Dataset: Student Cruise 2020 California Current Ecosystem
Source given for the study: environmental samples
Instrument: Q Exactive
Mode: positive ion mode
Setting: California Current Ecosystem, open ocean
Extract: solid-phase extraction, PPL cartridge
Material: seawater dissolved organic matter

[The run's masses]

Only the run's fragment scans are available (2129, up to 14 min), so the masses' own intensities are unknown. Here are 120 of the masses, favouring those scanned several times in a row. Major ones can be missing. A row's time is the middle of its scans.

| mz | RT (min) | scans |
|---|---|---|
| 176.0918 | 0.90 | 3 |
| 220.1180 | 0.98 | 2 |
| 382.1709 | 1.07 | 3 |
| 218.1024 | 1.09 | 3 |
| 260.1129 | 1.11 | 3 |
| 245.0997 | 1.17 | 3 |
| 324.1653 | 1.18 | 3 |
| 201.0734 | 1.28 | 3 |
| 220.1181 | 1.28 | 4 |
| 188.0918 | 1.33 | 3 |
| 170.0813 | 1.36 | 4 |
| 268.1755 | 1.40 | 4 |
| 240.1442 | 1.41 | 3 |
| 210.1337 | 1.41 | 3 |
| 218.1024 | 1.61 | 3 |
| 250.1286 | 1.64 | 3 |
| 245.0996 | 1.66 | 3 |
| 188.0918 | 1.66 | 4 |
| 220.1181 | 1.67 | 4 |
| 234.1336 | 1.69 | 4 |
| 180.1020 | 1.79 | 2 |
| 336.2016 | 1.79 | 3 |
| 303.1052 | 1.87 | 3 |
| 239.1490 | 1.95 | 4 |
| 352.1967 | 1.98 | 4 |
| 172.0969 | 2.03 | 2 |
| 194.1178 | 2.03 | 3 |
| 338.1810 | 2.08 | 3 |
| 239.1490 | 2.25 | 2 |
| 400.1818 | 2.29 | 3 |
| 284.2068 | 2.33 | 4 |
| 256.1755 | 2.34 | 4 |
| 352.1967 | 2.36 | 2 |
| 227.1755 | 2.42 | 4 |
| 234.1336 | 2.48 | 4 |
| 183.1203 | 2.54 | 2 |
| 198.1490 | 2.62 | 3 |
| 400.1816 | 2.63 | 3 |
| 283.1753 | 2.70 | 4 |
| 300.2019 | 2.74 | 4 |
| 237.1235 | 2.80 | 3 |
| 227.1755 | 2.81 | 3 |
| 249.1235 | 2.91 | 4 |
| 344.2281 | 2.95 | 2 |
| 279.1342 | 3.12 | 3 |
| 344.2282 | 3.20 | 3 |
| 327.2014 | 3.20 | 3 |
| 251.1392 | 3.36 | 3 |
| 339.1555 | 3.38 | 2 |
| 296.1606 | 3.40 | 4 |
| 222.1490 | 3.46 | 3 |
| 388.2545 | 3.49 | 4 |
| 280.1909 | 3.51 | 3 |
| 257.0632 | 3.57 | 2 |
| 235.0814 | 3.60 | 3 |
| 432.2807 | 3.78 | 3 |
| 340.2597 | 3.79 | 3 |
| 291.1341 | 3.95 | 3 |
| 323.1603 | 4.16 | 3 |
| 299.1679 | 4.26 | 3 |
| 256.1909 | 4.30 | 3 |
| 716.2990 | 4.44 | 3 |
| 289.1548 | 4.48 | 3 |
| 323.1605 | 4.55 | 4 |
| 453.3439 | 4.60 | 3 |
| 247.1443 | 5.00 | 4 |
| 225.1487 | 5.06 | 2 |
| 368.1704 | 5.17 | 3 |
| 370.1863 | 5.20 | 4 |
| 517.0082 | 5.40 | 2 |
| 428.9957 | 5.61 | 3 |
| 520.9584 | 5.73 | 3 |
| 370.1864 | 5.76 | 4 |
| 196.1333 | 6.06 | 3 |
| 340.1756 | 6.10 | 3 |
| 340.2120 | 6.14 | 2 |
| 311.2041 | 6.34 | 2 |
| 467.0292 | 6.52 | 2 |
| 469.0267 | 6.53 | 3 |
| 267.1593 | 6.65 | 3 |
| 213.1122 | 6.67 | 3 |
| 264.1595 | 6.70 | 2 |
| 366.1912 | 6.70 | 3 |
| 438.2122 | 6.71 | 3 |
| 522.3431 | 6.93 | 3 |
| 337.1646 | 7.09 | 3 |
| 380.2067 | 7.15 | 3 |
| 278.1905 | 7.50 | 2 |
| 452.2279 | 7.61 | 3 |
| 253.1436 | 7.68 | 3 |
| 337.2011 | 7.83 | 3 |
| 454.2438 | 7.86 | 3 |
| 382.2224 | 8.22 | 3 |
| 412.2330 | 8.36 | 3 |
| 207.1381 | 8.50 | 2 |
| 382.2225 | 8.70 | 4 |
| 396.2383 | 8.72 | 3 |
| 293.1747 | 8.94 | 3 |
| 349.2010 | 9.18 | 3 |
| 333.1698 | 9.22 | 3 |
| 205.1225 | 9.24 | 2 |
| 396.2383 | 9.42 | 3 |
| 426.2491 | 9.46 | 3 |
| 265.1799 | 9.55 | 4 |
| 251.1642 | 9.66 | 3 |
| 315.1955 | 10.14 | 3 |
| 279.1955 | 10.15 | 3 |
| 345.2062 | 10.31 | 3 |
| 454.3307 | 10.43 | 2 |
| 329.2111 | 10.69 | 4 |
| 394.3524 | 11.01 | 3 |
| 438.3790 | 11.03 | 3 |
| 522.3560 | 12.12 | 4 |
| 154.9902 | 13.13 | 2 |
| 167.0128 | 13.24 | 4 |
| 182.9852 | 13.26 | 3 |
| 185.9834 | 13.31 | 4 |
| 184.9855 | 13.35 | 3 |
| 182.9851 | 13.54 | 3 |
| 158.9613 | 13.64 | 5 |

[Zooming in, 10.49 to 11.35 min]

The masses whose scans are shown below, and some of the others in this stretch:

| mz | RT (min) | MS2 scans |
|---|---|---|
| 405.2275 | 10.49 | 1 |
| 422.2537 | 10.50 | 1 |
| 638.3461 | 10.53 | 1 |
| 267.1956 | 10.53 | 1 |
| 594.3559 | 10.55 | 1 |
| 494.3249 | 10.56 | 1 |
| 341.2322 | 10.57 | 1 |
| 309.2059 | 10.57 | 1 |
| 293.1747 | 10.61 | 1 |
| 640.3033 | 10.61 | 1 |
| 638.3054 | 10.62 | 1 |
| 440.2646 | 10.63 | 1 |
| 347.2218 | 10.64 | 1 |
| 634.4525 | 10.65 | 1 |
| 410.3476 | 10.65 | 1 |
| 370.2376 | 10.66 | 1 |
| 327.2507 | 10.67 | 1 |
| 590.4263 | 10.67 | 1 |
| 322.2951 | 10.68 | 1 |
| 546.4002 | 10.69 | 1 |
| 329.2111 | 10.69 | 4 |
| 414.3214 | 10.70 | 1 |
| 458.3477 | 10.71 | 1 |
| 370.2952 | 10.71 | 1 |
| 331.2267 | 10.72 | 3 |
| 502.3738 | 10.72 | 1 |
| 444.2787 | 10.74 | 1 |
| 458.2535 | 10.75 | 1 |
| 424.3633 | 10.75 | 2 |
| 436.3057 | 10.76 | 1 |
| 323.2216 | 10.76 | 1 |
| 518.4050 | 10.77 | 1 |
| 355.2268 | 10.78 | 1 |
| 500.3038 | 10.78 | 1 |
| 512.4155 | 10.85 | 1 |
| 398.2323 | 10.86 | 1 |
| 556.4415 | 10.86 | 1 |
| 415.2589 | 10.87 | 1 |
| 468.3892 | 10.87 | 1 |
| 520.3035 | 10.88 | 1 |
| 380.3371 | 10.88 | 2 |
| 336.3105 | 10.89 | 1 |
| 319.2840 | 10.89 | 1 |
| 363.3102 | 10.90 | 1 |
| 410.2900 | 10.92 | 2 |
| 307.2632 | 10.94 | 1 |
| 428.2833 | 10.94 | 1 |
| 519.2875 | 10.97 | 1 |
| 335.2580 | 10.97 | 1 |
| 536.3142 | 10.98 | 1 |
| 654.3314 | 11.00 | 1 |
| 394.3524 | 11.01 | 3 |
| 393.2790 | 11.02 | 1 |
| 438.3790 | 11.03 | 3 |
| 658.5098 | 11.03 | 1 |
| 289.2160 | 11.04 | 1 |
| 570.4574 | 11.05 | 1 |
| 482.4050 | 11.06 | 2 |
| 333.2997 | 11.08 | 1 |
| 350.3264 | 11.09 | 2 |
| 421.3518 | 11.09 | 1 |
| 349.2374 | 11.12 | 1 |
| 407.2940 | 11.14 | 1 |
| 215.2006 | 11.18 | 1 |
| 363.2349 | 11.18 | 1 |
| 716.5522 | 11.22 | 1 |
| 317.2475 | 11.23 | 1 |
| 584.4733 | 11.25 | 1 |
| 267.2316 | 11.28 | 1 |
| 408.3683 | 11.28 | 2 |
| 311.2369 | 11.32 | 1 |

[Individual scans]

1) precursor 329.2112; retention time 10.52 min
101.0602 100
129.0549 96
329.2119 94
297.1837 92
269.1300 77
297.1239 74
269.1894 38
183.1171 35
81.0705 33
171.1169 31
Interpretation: The ion is C21H29O3+.
Peak assignments:
81.0705 C6H9+
101.0602 C5H9O2+
129.0549 C6H9O3+
171.1169 C13H15+
183.1171 C14H15+
329.2119 C21H29O3+ (precursor)

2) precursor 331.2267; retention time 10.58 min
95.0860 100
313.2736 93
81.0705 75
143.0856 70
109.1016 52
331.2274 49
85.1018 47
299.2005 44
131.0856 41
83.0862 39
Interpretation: The ion is C21H31O3+.
Peak assignments:
81.0705 C6H9+
83.0862 C6H11+
85.1018 C6H13+
95.0860 C7H11+
109.1016 C8H13+
131.0856 C10H11+
143.0856 C11H11+
331.2274 C21H31O3+ (precursor)

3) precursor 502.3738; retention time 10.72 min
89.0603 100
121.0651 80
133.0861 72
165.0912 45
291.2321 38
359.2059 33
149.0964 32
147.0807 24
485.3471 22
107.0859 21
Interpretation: Likely formula C27H48O7 ([M+NH4]+, ion C27H52NO7+). Likely class: Benzene and substituted derivatives.
Ranked candidates for C27H48O7 [M+NH4]+:
CCCCCCC(C)(C)c1ccc(OCCOCCOCCOCCOCCOCCO)cc1, p=0.21
CCCCCCCCCc1ccc(OCCOCCOCCOCCOCCOCCO)cc1, p=0.14
something else, p=0.65
Peak assignments:
107.0859 C8H11+
121.0651 C8H9O+
147.0807 C10H11O+
149.0964 C10H13O+
165.0912 C10H13O2+

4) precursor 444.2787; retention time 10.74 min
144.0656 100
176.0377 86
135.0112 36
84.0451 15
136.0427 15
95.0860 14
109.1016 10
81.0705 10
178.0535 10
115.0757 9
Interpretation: Ion formula probably C23H42NO5S+. A better scan would help confirm this.
Peak assignments:
81.0705 C6H9+
84.0451 C4H6NO+
95.0860 C7H11+
109.1016 C8H13+
115.0757 C6H11O2+
135.0112 C4H7O3S+
136.0427 C4H10NO2S+
144.0656 C6H10NO3+
176.0377 C6H10NO3S+
178.0535 C6H12NO3S+

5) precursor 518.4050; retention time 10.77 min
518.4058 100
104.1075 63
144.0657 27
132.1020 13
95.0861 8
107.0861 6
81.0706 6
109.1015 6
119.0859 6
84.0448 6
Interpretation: [M+H]+ of C28H55NO7; a weak lead is LDGCC 18:0, CCCCCCCCCCCCCCCCCC(=O)OCC(O)COC(OCC[N+](C)(C)C)C(=O)[O-] or something close to it.
Peak assignments:
81.0706 C6H9+
84.0448 C4H6NO+
95.0861 C7H11+
104.1075 C5H14NO+
107.0861 C8H11+
109.1015 C8H13+
119.0859 C9H11+
132.1020 C6H14NO2+
144.0657 C6H10NO3+
518.4058 C28H56NO7+ (precursor)

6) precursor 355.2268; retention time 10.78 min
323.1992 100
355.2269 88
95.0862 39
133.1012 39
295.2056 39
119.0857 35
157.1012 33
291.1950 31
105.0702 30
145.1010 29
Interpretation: The ion is C23H31O3+.
Peak assignments:
95.0862 C7H11+
105.0702 C8H9+
119.0857 C9H11+
157.1012 C12H13+
295.2056 C21H27O+
355.2269 C23H31O3+ (precursor)

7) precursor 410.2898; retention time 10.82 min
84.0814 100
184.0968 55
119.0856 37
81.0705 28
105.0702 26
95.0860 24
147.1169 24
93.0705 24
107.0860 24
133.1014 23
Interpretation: Ion formula probably C23H40NO5+.
Peak assignments:
81.0705 C6H9+
84.0814 C5H10N+
93.0705 C7H9+
95.0860 C7H11+
105.0702 C8H9+
107.0860 C8H11+
119.0856 C9H11+
147.1169 C11H15+
184.0968 C9H14NO3+

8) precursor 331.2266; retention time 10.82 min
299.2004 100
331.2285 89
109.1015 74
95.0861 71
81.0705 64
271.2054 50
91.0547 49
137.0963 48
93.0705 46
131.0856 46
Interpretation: The ion is C21H31O3+.
Peak assignments:
81.0705 C6H9+
91.0547 C7H7+
93.0705 C7H9+
95.0861 C7H11+
109.1015 C8H13+
131.0856 C10H11+
137.0963 C9H13O+
331.2285 C21H31O3+ (precursor)

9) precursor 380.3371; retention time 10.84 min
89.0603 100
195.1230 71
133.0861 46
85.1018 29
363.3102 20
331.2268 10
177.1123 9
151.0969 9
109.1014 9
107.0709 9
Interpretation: Likely 3,6,9,12-Tetraoxatetracosan-1-ol, CCCCCCCCCCCCOCCOCCOCCOCCO or a close isomer (C20H42O5, [M+NH4]+). Likely class: Organooxygen compounds.
Peak assignments:
85.1018 C6H13+
107.0709 C4H11O3+
109.1014 C8H13+
151.0969 C6H15O4+
195.1230 C8H19O5+

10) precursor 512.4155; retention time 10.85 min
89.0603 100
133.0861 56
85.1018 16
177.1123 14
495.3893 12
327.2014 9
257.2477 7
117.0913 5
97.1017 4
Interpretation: Likely Dodecylheptaglycol, CCCCCCCCCCCCOCCOCCOCCOCCOCCOCCOCCO or a close isomer (C26H54O8, [M+NH4]+). Likely class: Organooxygen compounds.
Peak assignments:
85.1018 C6H13+
89.0603 C4H9O2+
97.1017 C7H13+
117.0913 C6H13O2+
177.1123 C8H17O4+
257.2477 C16H33O2+
327.2014 C14H31O8+
495.3893 C26H55O8+

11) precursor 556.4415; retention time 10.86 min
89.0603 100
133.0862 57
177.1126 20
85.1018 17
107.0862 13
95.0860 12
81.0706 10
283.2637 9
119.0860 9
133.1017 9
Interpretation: [M+NH4]+ of C28H58O9; a weak lead is Octaethylene glycol monododecyl ether, CCCCCCCCCCCCOCCOCCOCCOCCOCCOCCOCCOCCO or something close to it. Likely class: Organooxygen compounds.
Peak assignments:
81.0706 C6H9+
85.1018 C6H13+
89.0603 C4H9O2+
95.0860 C7H11+
107.0862 C8H11+
119.0860 C9H11+
177.1126 C8H17O4+
283.2637 C18H35O2+

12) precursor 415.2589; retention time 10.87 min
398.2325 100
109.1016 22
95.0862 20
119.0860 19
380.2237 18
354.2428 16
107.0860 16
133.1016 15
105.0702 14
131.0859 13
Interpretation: The ion is C24H35N2O4+.
Peak assignments:
95.0862 C7H11+
105.0702 C8H9+
107.0860 C8H11+
109.1016 C8H13+
119.0860 C9H11+
131.0859 C10H11+
354.2428 C23H32NO2+
380.2237 C24H30NO3+

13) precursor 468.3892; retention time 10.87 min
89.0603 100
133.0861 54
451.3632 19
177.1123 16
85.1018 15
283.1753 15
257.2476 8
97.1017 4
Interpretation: Likely formula C24H50O7 ([M+NH4]+, ion C24H54NO7+). Likely class: Organooxygen compounds.
Ranked candidates for C24H50O7 [M+NH4]+:
Hexaethylene glycol monododecyl ether, CCCCCCCCCCCCOCCOCCOCCOCCOCCOCCO, p=0.34
CCCCCCCCCCC(C)OCCOCCOCCOCCOCCOCCO (in silico), p=0.05
something else, p=0.61
Peak assignments:
85.1018 C6H13+
97.1017 C7H13+
257.2476 C16H33O2+
283.1753 C12H27O7+
451.3632 C24H51O7+

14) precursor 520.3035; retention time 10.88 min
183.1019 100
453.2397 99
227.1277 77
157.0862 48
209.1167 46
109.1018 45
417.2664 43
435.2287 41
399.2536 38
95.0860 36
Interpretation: Ion formula probably C26H47ClNO7+.
Peak assignments:
95.0860 C7H11+
109.1018 C8H13+
157.0862 C8H13O3+
183.1019 C10H15O3+
227.1277 C12H19O4+
399.2536 C22H38ClNO3+•

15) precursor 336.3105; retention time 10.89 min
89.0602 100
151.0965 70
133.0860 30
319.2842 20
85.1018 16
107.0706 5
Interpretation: Likely Triethylene Glycol Monododecyl Ether, CCCCCCCCCCCCOCCOCCOCCO or a close isomer (C18H38O4, [M+NH4]+). Likely class: Organooxygen compounds.
Peak assignments:
85.1018 C6H13+
107.0706 C4H11O3+
151.0965 C6H15O4+

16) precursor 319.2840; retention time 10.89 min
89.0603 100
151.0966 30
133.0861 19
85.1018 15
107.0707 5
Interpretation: Appears at about the same time as scan 15, and the two masses fit one molecule, C18H38O4, as [M+NH4]+ there and [M+H]+ here. [M+H]+ of Triethylene Glycol Monododecyl Ether (C18H38O4); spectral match. CCCCCCCCCCCCOCCOCCOCCO Branching and double-bond position are not determined by this spectrum.
Peak assignments:
85.1018 C6H13+
107.0707 C4H11O3+
151.0966 C6H15O4+

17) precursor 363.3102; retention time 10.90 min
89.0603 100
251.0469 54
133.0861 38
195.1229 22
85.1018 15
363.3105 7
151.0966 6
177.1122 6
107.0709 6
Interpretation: Elutes with scan 9, and the two masses fit one molecule, C20H42O5, as [M+NH4]+ there and [M+H]+ here. [M+H]+ of C20H42O5; a weak lead is 3,6,9,12-Tetraoxatetracosan-1-ol, CCCCCCCCCCCCOCCOCCOCCOCCO or something close to it.
Peak assignments:
85.1018 C6H13+
107.0709 C4H11O3+
151.0966 C6H15O4+
195.1229 C8H19O5+
363.3105 C20H43O5+ (precursor)

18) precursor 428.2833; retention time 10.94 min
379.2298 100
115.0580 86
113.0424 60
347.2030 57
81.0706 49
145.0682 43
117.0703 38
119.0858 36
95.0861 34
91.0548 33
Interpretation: Likely formula C23H38O4S ([M+NH4]+, ion C23H42NO4S+).
Peak assignments:
81.0706 C6H9+
91.0548 C7H7+
95.0861 C7H11+
113.0424 C6H9S+
115.0580 C6H11S+
117.0703 C9H9+
119.0858 C9H11+
145.0682 C7H13OS+

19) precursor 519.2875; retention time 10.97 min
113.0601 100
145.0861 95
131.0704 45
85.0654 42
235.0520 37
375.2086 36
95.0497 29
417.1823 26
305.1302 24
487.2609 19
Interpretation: Small ions: 131.0704 C6H11O3+, 113.0601 C6H9O2+, 95.0497 C6H7O+, 85.0654 C5H9O+.

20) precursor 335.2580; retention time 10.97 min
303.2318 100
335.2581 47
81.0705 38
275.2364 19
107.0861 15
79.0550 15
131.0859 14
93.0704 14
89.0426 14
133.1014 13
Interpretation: Likely formula C21H34O3 ([M+H]+, ion C21H35O3+).
Peak assignments:
79.0550 C6H7+
81.0705 C6H9+
93.0704 C7H9+
107.0861 C8H11+
131.0859 C10H11+
335.2581 C21H35O3+ (precursor)

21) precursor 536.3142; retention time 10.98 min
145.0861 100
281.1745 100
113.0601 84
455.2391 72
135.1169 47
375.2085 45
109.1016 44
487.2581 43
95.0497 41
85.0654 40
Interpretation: Small ions: 135.1169 C10H15+, 113.0601 C6H9O2+, 109.1016 C8H13+, 95.0497 C6H7O+, 85.0654 C5H9O+.

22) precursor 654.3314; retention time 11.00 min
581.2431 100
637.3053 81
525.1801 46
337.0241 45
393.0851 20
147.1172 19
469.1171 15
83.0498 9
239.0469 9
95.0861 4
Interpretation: Tentatively CC(C)(C)c1ccc(OP2(=O)OCC3(CO2)COP(=O)(Oc2ccc(C(C)(C)C)cc2C(C)(C)C)OC3)c(C(C)(C)C)c1 (C33H50O8P2, [M+NH4]+).
Ranked candidates for C33H50O8P2 [M+NH4]+:
CC(C)(C)c1ccc(OP2(=O)OCC3(CO2)COP(=O)(Oc2ccc(C(C)(C)C)cc2C(C)(C)C)OC3)c(C(C)(C)C)c1, p=0.66
something else, p=0.34
Peak assignments:
83.0498 C5H7O+
95.0861 C7H11+
147.1172 C11H15+
239.0469 C11H12O4P+
337.0241 C11H15O8P2+
525.1801 C25H35O8P2+
581.2431 C29H43O8P2+
637.3053 C33H51O8P2+

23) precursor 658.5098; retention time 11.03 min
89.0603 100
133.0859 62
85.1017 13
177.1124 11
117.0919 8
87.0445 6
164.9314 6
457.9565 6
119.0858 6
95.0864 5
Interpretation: [M+NH4]+ of C33H68O11; a weak lead is C13-Alcohol-10-ethoxylate, CCCCCCCCCCCCCOCCOCCOCCOCCOCCOCCOCCOCCOCCOCCO or something close to it. Likely class: Organooxygen compounds.
Ranked candidates for C33H68O11 [M+NH4]+:
C13-Alcohol-10-ethoxylate, CCCCCCCCCCCCCOCCOCCOCCOCCOCCOCCOCCOCCOCCOCCO, p=0.41
CC(C)CCCCCCCCCCOCCOCCOCCOCCOCCOCCOCCOCCOCCOCCO, p=0.05
something else, p=0.54
Peak assignments:
85.1017 C6H13+
87.0445 C4H7O2+
89.0603 C4H9O2+
95.0864 C7H11+
117.0919 C6H13O2+
119.0858 C9H11+
177.1124 C8H17O4+

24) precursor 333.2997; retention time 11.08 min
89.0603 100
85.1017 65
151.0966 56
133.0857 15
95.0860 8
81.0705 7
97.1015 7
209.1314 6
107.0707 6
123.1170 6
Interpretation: [M+H]+ of C19H40O4; a weak lead is 2-[2-(2-tridecoxyethoxy)ethoxy]ethanol, CCCCCCCCCCCCCOCCOCCOCCO or something close to it.
Peak assignments:
81.0705 C6H9+
85.1017 C6H13+
95.0860 C7H11+
97.1015 C7H13+
107.0707 C4H11O3+
123.1170 C9H15+
151.0966 C6H15O4+

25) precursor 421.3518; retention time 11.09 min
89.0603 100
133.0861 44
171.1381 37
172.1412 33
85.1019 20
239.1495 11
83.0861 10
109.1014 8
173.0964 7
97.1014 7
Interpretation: Likely formula C23H48O6 ([M+H]+, ion C23H49O6+).
Ranked candidates for C23H48O6 [M+H]+:
2-[2-[2-[2-(2-tridecoxyethoxy)ethoxy]ethoxy]ethoxy]ethanol, CCCCCCCCCCCCCOCCOCCOCCOCCOCCO, p=0.26
something else, p=0.74
Peak assignments:
83.0861 C6H11+
85.1019 C6H13+
97.1014 C7H13+
109.1014 C8H13+
171.1381 C10H19O2+
239.1495 C10H23O6+

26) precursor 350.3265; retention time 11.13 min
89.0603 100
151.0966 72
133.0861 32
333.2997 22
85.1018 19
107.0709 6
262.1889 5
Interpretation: Comes out with scan 24, and the two masses fit one molecule, C19H40O4, as [M+H]+ there and [M+NH4]+ here. [M+NH4]+ of C19H40O4; a weak lead is 2-[2-(2-tridecoxyethoxy)ethoxy]ethanol, CCCCCCCCCCCCCOCCOCCOCCO or something close to it. Likely class: Organooxygen compounds.
Peak assignments:
85.1018 C6H13+
107.0709 C4H11O3+
151.0966 C6H15O4+

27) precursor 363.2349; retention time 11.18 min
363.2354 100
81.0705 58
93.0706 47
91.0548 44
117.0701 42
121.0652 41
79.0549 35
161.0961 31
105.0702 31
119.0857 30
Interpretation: Candidate ion formulas, none certain: C22H35O2S+ 0.83. Under C22H35O2S+: peaks explained: 161.0961 C11H13O+, 121.0652 C8H9O+, 119.0857 C9H11+, 117.0701 C9H9+, 105.0702 C8H9+, 93.0706 C7H9+, 91.0548 C7H7+, 81.0705 C6H9+, 79.0549 C6H7+.

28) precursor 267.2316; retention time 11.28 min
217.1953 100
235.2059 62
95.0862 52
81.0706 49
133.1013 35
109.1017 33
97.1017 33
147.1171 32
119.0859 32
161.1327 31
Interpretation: A weak lead: FA 16:1;O methyl ester, C17H32O3, [M+H-H2O]+.
Peak assignments:
81.0706 C6H9+
95.0862 C7H11+
97.1017 C7H13+
109.1017 C8H13+
119.0859 C9H11+
217.1953 C16H25+
235.2059 C16H27O+

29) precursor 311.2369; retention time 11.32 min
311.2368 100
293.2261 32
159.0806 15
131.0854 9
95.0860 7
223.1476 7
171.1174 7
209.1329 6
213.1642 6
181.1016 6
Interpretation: The ion is C22H31O+.
Peak assignments:
95.0860 C7H11+
131.0854 C10H11+
159.0806 C11H11O+
171.1174 C13H15+
181.1016 C14H13+
209.1329 C16H17+
213.1642 C16H21+
311.2368 C22H31O+ (precursor)

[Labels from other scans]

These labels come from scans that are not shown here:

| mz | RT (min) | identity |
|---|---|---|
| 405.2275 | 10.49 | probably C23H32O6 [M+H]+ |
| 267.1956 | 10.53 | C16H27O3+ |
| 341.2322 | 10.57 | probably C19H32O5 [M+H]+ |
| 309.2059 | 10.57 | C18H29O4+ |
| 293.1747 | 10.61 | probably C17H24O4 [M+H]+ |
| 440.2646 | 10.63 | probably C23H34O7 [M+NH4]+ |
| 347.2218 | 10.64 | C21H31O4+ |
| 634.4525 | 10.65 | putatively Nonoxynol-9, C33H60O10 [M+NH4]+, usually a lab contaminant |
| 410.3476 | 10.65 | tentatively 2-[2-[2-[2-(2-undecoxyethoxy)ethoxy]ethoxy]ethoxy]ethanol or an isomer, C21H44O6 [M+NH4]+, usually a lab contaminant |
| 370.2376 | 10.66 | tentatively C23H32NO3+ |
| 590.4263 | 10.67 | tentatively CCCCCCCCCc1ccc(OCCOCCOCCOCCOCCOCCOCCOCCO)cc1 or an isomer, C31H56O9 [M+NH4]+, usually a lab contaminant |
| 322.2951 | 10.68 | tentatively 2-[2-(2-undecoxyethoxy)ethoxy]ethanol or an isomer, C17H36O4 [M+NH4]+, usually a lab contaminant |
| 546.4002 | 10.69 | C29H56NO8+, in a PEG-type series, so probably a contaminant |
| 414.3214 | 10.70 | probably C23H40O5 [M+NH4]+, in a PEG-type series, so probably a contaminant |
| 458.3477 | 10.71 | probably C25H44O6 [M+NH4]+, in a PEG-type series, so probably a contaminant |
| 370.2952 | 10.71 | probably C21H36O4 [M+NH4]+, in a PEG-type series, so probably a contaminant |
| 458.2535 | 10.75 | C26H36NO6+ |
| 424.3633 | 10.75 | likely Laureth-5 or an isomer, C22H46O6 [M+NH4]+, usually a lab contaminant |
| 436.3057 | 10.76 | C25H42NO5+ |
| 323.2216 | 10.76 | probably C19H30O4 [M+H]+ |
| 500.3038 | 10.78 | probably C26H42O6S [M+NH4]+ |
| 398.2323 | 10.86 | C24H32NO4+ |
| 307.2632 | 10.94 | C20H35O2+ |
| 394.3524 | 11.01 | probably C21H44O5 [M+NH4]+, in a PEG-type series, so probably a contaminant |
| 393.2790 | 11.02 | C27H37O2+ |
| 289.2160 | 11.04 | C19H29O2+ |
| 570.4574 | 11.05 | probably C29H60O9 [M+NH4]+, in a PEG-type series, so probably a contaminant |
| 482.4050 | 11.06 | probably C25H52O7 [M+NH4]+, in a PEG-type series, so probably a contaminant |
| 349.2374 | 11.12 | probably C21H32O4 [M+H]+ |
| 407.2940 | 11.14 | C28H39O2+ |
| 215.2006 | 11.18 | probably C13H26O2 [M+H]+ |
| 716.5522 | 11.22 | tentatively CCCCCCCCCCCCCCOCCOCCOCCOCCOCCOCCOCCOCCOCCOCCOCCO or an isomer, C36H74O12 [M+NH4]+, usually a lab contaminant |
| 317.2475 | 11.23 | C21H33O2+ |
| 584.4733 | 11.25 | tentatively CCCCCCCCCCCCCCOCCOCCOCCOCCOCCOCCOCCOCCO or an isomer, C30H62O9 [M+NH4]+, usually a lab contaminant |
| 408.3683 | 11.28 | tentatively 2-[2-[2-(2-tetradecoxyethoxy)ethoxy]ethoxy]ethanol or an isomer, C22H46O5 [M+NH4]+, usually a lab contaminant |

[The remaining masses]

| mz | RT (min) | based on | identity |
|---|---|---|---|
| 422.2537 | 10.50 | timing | probably [M+NH4]+ of the molecule that gives 405.2275 (C23H32O6) |
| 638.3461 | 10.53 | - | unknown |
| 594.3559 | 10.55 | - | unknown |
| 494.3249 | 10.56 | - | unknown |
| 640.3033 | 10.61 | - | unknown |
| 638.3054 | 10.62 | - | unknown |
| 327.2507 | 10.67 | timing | probably [M+Na]+ of the molecule that gives 322.2951 (tentatively 2-[2-(2-undecoxyethoxy)ethoxy]ethanol or an isomer), usually a lab contaminant |
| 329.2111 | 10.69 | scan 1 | C21H29O3+ |
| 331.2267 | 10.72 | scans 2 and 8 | C21H31O3+ |
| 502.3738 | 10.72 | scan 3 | probably C27H48O7 [M+NH4]+, in a PEG-type series, so probably a contaminant |
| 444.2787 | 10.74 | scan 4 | tentatively C23H42NO5S+ |
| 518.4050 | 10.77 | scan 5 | tentatively LDGCC 18:0 or an isomer, C28H55NO7 [M+H]+ |
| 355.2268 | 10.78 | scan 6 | C23H31O3+ |
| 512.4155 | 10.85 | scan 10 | likely Dodecylheptaglycol or an isomer, C26H54O8 [M+NH4]+, usually a lab contaminant |
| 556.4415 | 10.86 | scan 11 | tentatively Octaethylene glycol monododecyl ether or an isomer, C28H58O9 [M+NH4]+, usually a lab contaminant |
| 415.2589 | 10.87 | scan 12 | C24H35N2O4+ |
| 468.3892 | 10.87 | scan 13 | probably C24H50O7 [M+NH4]+, in a PEG-type series, so probably a contaminant |
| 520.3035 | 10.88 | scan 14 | tentatively C26H47ClNO7+ |
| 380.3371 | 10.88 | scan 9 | likely 3,6,9,12-Tetraoxatetracosan-1-ol or an isomer, C20H42O5 [M+NH4]+, usually a lab contaminant |
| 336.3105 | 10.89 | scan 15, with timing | probably [M+NH4]+ of the molecule that gives 319.2840 (putatively Triethylene Glycol Monododecyl Ether or an isomer), usually a lab contaminant |
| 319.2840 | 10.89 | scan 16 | putatively Triethylene Glycol Monododecyl Ether or an isomer, C18H38O4 [M+H]+, usually a lab contaminant |
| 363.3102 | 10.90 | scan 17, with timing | probably [M+H]+ of the molecule that gives 380.3371 (likely 3,6,9,12-Tetraoxatetracosan-1-ol or an isomer), usually a lab contaminant |
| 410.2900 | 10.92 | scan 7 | tentatively C23H40NO5+ |
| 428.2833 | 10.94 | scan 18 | probably C23H38O4S [M+NH4]+ |
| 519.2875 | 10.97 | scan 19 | unknown |
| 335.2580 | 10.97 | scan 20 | probably C21H34O3 [M+H]+ |
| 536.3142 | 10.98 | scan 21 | unknown |
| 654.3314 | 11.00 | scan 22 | tentatively CC(C)(C)c1ccc(OP2(=O)OCC3(CO2)COP(=O)(Oc2ccc(C(C)(C)C)cc2C(C)(C)C)OC3)c(C(C)(C)C)c1, C33H50O8P2 [M+NH4]+, usually a lab contaminant |
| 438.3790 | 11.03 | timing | probably [M+NH4]+ of the molecule that gives 421.3518 (C23H48O6) |
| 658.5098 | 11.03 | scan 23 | tentatively C13-Alcohol-10-ethoxylate or an isomer, C33H68O11 [M+NH4]+, usually a lab contaminant |
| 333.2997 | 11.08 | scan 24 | tentatively 2-[2-(2-tridecoxyethoxy)ethoxy]ethanol or an isomer, C19H40O4 [M+H]+, usually a lab contaminant |
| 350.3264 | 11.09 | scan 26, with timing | probably [M+NH4]+ of the molecule that gives 333.2997 (tentatively 2-[2-(2-tridecoxyethoxy)ethoxy]ethanol or an isomer), usually a lab contaminant |
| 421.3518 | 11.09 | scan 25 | probably C23H48O6 [M+H]+ |
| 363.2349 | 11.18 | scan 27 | unknown |
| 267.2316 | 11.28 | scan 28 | tentatively FA 16:1;O methyl ester, C17H32O3 [M+H-H2O]+ |
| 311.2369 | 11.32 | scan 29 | C22H31O+ |

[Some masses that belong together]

- At 10.49 min, 2 masses probably come from one molecule, C23H32O6: 405.2275 [M+H]+ and 422.2537 [M+NH4]+.
- At 10.68 min, 2 masses probably come from one molecule, tentatively 2-[2-(2-undecoxyethoxy)ethoxy]ethanol or an isomer (C17H36O4), usually a lab contaminant: 322.2951 [M+NH4]+ and 327.2507 [M+Na]+.
- At 10.88 min, 2 masses probably come from one molecule, likely 3,6,9,12-Tetraoxatetracosan-1-ol or an isomer (C20H42O5), usually a lab contaminant: 380.3371 [M+NH4]+ and 363.3102 [M+H]+.
- At 10.89 min, 2 masses probably come from one molecule, putatively Triethylene Glycol Monododecyl Ether or an isomer (C18H38O4), usually a lab contaminant: 319.2840 [M+H]+ and 336.3105 [M+NH4]+.
- At 11.08 min, 2 masses probably come from one molecule, tentatively 2-[2-(2-tridecoxyethoxy)ethoxy]ethanol or an isomer (C19H40O4), usually a lab contaminant: 333.2997 [M+H]+ and 350.3264 [M+NH4]+.
- At 11.09 min, 2 masses probably come from one molecule, C23H48O6: 421.3518 [M+H]+ and 438.3790 [M+NH4]+.